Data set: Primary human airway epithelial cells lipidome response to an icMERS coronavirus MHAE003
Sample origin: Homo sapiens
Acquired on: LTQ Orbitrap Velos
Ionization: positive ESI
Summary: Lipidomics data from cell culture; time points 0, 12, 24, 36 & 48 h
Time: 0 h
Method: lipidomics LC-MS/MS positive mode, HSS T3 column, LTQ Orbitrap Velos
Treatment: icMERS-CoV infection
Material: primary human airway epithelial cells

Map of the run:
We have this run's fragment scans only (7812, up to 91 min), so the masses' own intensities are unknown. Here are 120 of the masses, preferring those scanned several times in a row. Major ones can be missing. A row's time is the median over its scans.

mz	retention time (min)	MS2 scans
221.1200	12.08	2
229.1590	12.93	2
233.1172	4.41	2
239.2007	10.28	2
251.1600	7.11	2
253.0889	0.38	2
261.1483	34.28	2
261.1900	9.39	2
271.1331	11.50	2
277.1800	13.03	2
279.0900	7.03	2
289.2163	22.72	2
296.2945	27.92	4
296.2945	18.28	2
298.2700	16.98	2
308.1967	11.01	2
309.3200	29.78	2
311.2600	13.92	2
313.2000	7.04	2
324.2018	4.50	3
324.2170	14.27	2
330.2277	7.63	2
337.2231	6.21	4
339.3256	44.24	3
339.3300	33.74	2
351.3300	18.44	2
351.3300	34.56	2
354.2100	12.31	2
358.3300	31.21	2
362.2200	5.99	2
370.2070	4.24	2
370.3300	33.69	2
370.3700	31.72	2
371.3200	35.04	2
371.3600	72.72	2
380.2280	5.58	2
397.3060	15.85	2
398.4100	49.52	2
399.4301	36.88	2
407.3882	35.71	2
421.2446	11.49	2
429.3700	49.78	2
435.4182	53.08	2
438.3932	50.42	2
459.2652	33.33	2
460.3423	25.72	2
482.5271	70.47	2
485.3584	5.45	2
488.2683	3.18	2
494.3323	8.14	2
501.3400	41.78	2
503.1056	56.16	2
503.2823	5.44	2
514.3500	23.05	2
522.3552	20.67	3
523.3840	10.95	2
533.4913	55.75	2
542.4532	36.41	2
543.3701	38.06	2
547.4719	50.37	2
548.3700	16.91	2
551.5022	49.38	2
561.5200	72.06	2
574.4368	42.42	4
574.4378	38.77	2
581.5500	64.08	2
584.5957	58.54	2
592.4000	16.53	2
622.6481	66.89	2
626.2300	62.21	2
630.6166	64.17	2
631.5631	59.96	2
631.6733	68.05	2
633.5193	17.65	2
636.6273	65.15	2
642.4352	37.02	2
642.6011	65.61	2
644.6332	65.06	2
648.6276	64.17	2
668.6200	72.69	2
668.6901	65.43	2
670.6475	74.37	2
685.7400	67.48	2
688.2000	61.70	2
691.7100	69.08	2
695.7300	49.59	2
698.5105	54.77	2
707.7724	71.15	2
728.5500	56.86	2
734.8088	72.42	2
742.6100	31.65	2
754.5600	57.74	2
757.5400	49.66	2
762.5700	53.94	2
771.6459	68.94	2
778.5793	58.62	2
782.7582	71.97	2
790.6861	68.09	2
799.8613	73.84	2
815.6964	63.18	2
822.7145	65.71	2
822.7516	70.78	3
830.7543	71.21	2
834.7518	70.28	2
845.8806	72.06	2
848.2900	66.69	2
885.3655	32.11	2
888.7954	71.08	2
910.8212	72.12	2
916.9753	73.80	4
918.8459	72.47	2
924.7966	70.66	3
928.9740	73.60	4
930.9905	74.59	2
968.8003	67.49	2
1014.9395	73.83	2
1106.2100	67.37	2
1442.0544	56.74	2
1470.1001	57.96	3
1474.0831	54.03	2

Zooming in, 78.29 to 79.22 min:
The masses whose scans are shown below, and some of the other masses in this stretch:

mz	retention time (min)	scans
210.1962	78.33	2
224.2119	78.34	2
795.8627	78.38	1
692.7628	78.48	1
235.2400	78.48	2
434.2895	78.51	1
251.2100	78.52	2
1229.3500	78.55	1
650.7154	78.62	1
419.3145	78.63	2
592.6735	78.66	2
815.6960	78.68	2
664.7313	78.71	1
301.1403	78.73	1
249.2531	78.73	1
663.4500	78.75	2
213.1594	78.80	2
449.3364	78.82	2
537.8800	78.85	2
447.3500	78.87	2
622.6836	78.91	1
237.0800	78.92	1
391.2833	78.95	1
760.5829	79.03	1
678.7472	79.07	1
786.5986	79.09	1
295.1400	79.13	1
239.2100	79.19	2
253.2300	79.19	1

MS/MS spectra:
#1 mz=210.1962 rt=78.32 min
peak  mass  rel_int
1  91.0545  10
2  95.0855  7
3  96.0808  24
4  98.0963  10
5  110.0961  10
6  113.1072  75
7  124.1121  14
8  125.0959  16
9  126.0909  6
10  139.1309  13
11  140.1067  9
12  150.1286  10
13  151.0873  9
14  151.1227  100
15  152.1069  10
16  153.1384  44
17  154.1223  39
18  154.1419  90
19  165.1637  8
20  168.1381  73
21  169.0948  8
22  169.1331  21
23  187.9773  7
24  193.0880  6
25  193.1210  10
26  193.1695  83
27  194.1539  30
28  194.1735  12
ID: C12H24N3+; most likely C12H23N3 as [M+H]+. No structure assigned. This scan alone may not settle the call. Confidence 0.79.
Assigned peaks: 91.0545 = C7H7+; 95.0855 = C7H11+; 96.0808 = C6H10N+; 98.0963 = C6H12N+; 110.0961 = C7H12N+; 113.1072 = C6H13N2+ (C6H11N lost); 124.1121 = C8H14N+ (C4H10N2 lost); 150.1286 = C10H16N+ (C2H8N2 lost); 151.1227 = C9H15N2+ (C3H9N lost); 153.1384 = C9H17N2+ (C3H7N lost); 193.1695 = C12H21N2+ (NH3 lost)

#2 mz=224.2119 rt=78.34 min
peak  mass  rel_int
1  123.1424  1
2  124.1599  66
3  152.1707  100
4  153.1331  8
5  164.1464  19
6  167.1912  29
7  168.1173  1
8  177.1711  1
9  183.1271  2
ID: Composition C13H26N3+; not identified further. This scan alone may not settle the call. Some main peaks are unassigned, so the spectrum may be mixed.

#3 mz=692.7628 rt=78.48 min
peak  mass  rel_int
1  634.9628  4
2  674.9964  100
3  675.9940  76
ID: Reads as inorganic or metal-containing ion. This scan alone may not settle the call. Confidence 0.71.

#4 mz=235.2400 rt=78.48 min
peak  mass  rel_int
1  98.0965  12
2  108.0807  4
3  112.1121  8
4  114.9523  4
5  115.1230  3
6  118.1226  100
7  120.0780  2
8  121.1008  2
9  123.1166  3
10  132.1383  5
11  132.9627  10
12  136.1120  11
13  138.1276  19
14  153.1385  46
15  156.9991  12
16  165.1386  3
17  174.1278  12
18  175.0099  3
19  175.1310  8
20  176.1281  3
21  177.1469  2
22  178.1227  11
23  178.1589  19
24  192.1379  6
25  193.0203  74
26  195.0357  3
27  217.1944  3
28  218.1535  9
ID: Possibly a dimer of the ion at 118.1226.

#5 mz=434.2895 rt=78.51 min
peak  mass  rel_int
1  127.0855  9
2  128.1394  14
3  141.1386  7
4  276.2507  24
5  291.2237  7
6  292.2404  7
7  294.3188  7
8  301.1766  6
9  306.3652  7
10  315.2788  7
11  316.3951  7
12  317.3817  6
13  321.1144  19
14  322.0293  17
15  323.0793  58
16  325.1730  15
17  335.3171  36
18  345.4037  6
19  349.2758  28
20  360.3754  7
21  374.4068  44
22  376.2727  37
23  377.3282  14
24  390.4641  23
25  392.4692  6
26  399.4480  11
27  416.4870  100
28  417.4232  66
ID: Best ion formula, uncertain: C25H40NO5+. Some main peaks are unassigned, so the spectrum may be mixed.

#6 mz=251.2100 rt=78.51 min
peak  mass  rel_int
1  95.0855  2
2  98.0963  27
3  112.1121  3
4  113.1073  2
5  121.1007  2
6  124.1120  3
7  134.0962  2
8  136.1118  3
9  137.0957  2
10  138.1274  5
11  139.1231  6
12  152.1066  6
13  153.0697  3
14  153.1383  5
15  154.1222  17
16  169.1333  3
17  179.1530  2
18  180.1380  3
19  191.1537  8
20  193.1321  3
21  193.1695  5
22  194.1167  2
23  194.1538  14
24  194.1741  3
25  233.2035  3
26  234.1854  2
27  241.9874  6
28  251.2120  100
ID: Ranked ion formulas (unconfirmed): C15H27N2O+ 0.74. The first would be C15H26N2O as [M+H]+. Under C15H27N2O+: assigned product ions: 234.1854 C15H24NO+, 194.1538 C12H20NO+, 193.1695 C12H21N2+, 193.1321 C11H17N2O+, 191.1537 C12H19N2+, 180.1380 C11H18NO+, 179.1530 C11H19N2+, 169.1333 C9H17N2O+, 154.1222 C9H16NO+, 153.1383 C9H17N2+, 152.1066 C9H14NO+, 139.1231 C8H15N2+, 138.1274 C9H16N+, 137.0957 C9H13O+, 136.1118 C9H14N+, 134.0962 C9H12N+, 124.1120 C8H14N+, 121.1007 C9H13+, 113.1073 C6H13N2+, 112.1121 C7H14N+, 98.0963 C6H12N+, 95.0855 C7H11+.

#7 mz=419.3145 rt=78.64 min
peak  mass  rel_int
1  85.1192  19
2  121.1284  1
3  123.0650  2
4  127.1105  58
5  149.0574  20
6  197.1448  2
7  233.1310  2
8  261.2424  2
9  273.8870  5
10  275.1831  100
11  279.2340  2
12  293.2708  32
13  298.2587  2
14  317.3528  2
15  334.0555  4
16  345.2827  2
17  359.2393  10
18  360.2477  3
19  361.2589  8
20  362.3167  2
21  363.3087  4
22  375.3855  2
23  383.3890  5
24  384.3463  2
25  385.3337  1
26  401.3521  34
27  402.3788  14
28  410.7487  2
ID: Best ion formula, uncertain: C26H43O4+. This scan alone may not settle the call. Some main peaks are unassigned, so the spectrum may be mixed.

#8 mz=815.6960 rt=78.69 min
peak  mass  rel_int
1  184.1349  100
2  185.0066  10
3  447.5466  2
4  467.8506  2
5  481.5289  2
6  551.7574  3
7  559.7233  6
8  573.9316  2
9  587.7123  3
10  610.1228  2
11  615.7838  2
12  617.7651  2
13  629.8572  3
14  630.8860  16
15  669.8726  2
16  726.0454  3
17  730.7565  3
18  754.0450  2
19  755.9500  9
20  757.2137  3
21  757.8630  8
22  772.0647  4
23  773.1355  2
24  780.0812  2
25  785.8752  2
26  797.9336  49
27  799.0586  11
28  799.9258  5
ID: Composition C47H96N2O6P+; not identified further. This scan alone may not settle the call.

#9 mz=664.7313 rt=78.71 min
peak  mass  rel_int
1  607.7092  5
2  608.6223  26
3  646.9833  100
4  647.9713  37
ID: Reads as inorganic or metal-containing ion. Confidence 0.80.

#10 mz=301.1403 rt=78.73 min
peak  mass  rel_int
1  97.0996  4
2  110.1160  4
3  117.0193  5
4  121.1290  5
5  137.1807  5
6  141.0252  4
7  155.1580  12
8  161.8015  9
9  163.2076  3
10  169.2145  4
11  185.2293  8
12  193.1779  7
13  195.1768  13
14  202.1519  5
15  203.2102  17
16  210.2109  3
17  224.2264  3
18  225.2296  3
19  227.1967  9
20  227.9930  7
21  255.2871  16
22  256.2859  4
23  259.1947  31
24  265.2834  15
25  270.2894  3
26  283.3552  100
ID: Best ion formula, uncertain: C16H22NaO4+.

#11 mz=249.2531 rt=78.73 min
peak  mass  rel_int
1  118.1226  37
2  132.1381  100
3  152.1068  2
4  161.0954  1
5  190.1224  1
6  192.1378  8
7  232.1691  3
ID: Fragments with one fitting formula: 132.1381 C7H18NO+, 118.1226 C6H16NO+.

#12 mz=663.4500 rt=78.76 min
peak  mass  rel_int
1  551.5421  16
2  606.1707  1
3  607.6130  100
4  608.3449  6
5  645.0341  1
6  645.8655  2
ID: Composition C42H64O4P+; not identified further. This scan alone may not settle the call. Some main peaks are unassigned, so the spectrum may be mixed.

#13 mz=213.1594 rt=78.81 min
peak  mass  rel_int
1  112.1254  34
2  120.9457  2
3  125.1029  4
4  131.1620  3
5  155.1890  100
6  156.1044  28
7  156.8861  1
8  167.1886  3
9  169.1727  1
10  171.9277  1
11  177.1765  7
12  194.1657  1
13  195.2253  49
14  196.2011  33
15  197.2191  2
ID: Composition C11H21N2O2+; not identified further. This scan alone may not settle the call. Some main peaks are unassigned, so the spectrum may be mixed.

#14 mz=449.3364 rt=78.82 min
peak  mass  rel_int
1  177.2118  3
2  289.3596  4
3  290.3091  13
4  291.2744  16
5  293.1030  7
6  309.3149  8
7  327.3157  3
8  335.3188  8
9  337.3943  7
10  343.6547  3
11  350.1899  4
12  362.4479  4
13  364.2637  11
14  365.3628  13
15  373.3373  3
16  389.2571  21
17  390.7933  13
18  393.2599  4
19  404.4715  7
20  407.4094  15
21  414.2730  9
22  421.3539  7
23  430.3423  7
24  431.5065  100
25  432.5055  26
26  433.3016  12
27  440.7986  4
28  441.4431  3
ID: Best ion formula, uncertain: C26H45N2O4+. This scan alone may not settle the call.

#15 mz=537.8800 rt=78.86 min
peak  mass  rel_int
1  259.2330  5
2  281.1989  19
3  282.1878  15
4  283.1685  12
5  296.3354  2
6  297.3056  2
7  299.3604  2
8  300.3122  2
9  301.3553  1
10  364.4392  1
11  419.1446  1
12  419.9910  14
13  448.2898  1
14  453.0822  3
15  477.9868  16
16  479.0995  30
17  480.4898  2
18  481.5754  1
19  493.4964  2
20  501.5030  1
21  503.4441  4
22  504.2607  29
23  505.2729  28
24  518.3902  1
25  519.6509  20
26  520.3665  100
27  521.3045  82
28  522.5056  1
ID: Reads as inorganic or metal-containing ion. This scan alone may not settle the call. Confidence 0.78.

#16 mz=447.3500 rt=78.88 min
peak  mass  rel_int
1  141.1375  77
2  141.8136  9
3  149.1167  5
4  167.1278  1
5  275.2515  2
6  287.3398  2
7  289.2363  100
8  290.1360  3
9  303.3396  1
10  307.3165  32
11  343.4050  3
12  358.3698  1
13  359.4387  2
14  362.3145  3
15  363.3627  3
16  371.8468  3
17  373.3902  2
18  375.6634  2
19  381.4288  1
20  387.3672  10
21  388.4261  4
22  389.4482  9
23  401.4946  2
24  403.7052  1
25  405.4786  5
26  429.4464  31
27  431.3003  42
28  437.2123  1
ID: Fragments with one fitting formula: 149.1167 C7H17O3+, 141.1375 C8H17N2+.

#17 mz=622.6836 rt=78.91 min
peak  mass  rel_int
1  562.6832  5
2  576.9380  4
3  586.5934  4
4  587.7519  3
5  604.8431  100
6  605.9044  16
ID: Best ion formula, uncertain: C42H88NO+. This scan alone may not settle the call.

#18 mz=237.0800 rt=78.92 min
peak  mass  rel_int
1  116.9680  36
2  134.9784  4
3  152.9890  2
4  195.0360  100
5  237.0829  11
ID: Reads as inorganic or metal-containing ion. Confidence 0.93.

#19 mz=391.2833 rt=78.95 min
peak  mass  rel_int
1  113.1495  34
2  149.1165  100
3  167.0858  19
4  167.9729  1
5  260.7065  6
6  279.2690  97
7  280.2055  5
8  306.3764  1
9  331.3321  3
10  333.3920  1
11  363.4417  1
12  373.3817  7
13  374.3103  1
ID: Best ion formula, uncertain: C24H39O4+. This scan alone may not settle the call. Confidence 0.72.
Assigned peaks: 149.1165 = C7H17O3+; 167.0858 = C13H11+; 279.2690 = C19H35O+

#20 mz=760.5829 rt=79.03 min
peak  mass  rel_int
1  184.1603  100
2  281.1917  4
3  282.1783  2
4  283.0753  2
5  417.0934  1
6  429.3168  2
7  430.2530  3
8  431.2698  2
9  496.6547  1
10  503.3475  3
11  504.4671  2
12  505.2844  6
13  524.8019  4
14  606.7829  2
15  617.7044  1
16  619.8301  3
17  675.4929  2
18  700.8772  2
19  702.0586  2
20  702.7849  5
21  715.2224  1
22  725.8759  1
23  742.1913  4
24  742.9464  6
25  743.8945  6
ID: Composition C42H83NO8P+; not identified further. This scan alone may not settle the call. Some main peaks are unassigned, so the spectrum may be mixed.

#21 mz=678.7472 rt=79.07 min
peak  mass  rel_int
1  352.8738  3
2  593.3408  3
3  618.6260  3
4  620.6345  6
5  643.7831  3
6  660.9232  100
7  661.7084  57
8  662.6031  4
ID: Reads as inorganic or metal-containing ion. Confidence 0.80.

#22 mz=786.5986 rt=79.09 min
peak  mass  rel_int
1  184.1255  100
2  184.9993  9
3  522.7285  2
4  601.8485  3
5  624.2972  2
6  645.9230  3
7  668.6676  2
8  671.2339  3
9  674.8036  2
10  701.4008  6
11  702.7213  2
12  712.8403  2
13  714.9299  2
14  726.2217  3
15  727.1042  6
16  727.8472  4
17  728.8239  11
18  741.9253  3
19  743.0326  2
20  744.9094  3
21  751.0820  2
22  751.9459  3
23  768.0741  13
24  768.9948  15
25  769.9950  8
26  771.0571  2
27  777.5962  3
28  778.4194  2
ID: Best ion formula, uncertain: C44H85NO8P+. Confidence 0.68. Likely class: Glycerophospholipids.
Assigned peaks: 184.9993 = C7H6O4P+

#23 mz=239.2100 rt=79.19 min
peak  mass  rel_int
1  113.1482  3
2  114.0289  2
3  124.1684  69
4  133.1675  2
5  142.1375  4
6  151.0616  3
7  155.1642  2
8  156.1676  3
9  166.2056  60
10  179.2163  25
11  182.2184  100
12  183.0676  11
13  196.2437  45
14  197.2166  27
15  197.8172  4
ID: Composition C14H27N2O+; not identified further. This scan alone may not settle the call. Some main peaks are unassigned, so the spectrum may be mixed.

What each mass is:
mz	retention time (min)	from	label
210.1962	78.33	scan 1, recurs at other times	probably C12H23N3 [M+H]+ (perhaps background, or a peak's tail)
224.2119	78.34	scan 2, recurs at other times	probably C13H26N3+ (the spectrum may be mixed) (perhaps background, or a peak's tail)
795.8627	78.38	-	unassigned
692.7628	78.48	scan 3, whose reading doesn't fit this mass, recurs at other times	unassigned (perhaps background, or a peak's tail)
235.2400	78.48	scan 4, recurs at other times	unassigned (perhaps background, or a peak's tail)
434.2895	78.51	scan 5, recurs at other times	tentatively C25H40NO5+ (the spectrum may be mixed) (perhaps background, or a peak's tail)
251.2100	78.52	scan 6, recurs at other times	unassigned (perhaps background, or a peak's tail)
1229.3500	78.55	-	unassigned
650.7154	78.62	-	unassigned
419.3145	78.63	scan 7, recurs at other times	tentatively C26H43O4+ (the spectrum may be mixed) (perhaps background, or a peak's tail)
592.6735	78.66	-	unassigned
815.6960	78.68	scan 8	probably C47H96N2O6P+
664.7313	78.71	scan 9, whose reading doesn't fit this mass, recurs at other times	unassigned (perhaps background, or a peak's tail)
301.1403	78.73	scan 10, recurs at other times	tentatively C16H22NaO4+ (perhaps background, or a peak's tail)
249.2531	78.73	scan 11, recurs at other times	unassigned (perhaps background, or a peak's tail)
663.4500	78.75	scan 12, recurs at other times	probably C42H64O4P+ (the spectrum may be mixed) (perhaps background, or a peak's tail)
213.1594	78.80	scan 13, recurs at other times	probably C11H21N2O2+ (the spectrum may be mixed) (perhaps background, or a peak's tail)
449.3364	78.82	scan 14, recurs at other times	tentatively C26H45N2O4+ (perhaps background, or a peak's tail)
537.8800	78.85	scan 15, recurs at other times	probably an inorganic or metal-containing ion (perhaps background, or a peak's tail)
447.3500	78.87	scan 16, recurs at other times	unassigned (perhaps background, or a peak's tail)
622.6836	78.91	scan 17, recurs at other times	tentatively C42H88NO+ (perhaps background, or a peak's tail)
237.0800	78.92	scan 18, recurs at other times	probably an inorganic or metal-containing ion (perhaps background, or a peak's tail)
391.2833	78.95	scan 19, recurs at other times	tentatively C24H39O4+ (perhaps background, or a peak's tail)
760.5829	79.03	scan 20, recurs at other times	probably C42H83NO8P+ (the spectrum may be mixed) (perhaps background, or a peak's tail)
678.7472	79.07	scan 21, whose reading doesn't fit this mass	unassigned
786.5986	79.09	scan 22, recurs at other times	tentatively C44H85NO8P+ (perhaps background, or a peak's tail)
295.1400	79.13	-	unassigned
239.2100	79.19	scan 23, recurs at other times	probably C14H27N2O+ (the spectrum may be mixed) (perhaps background, or a peak's tail)
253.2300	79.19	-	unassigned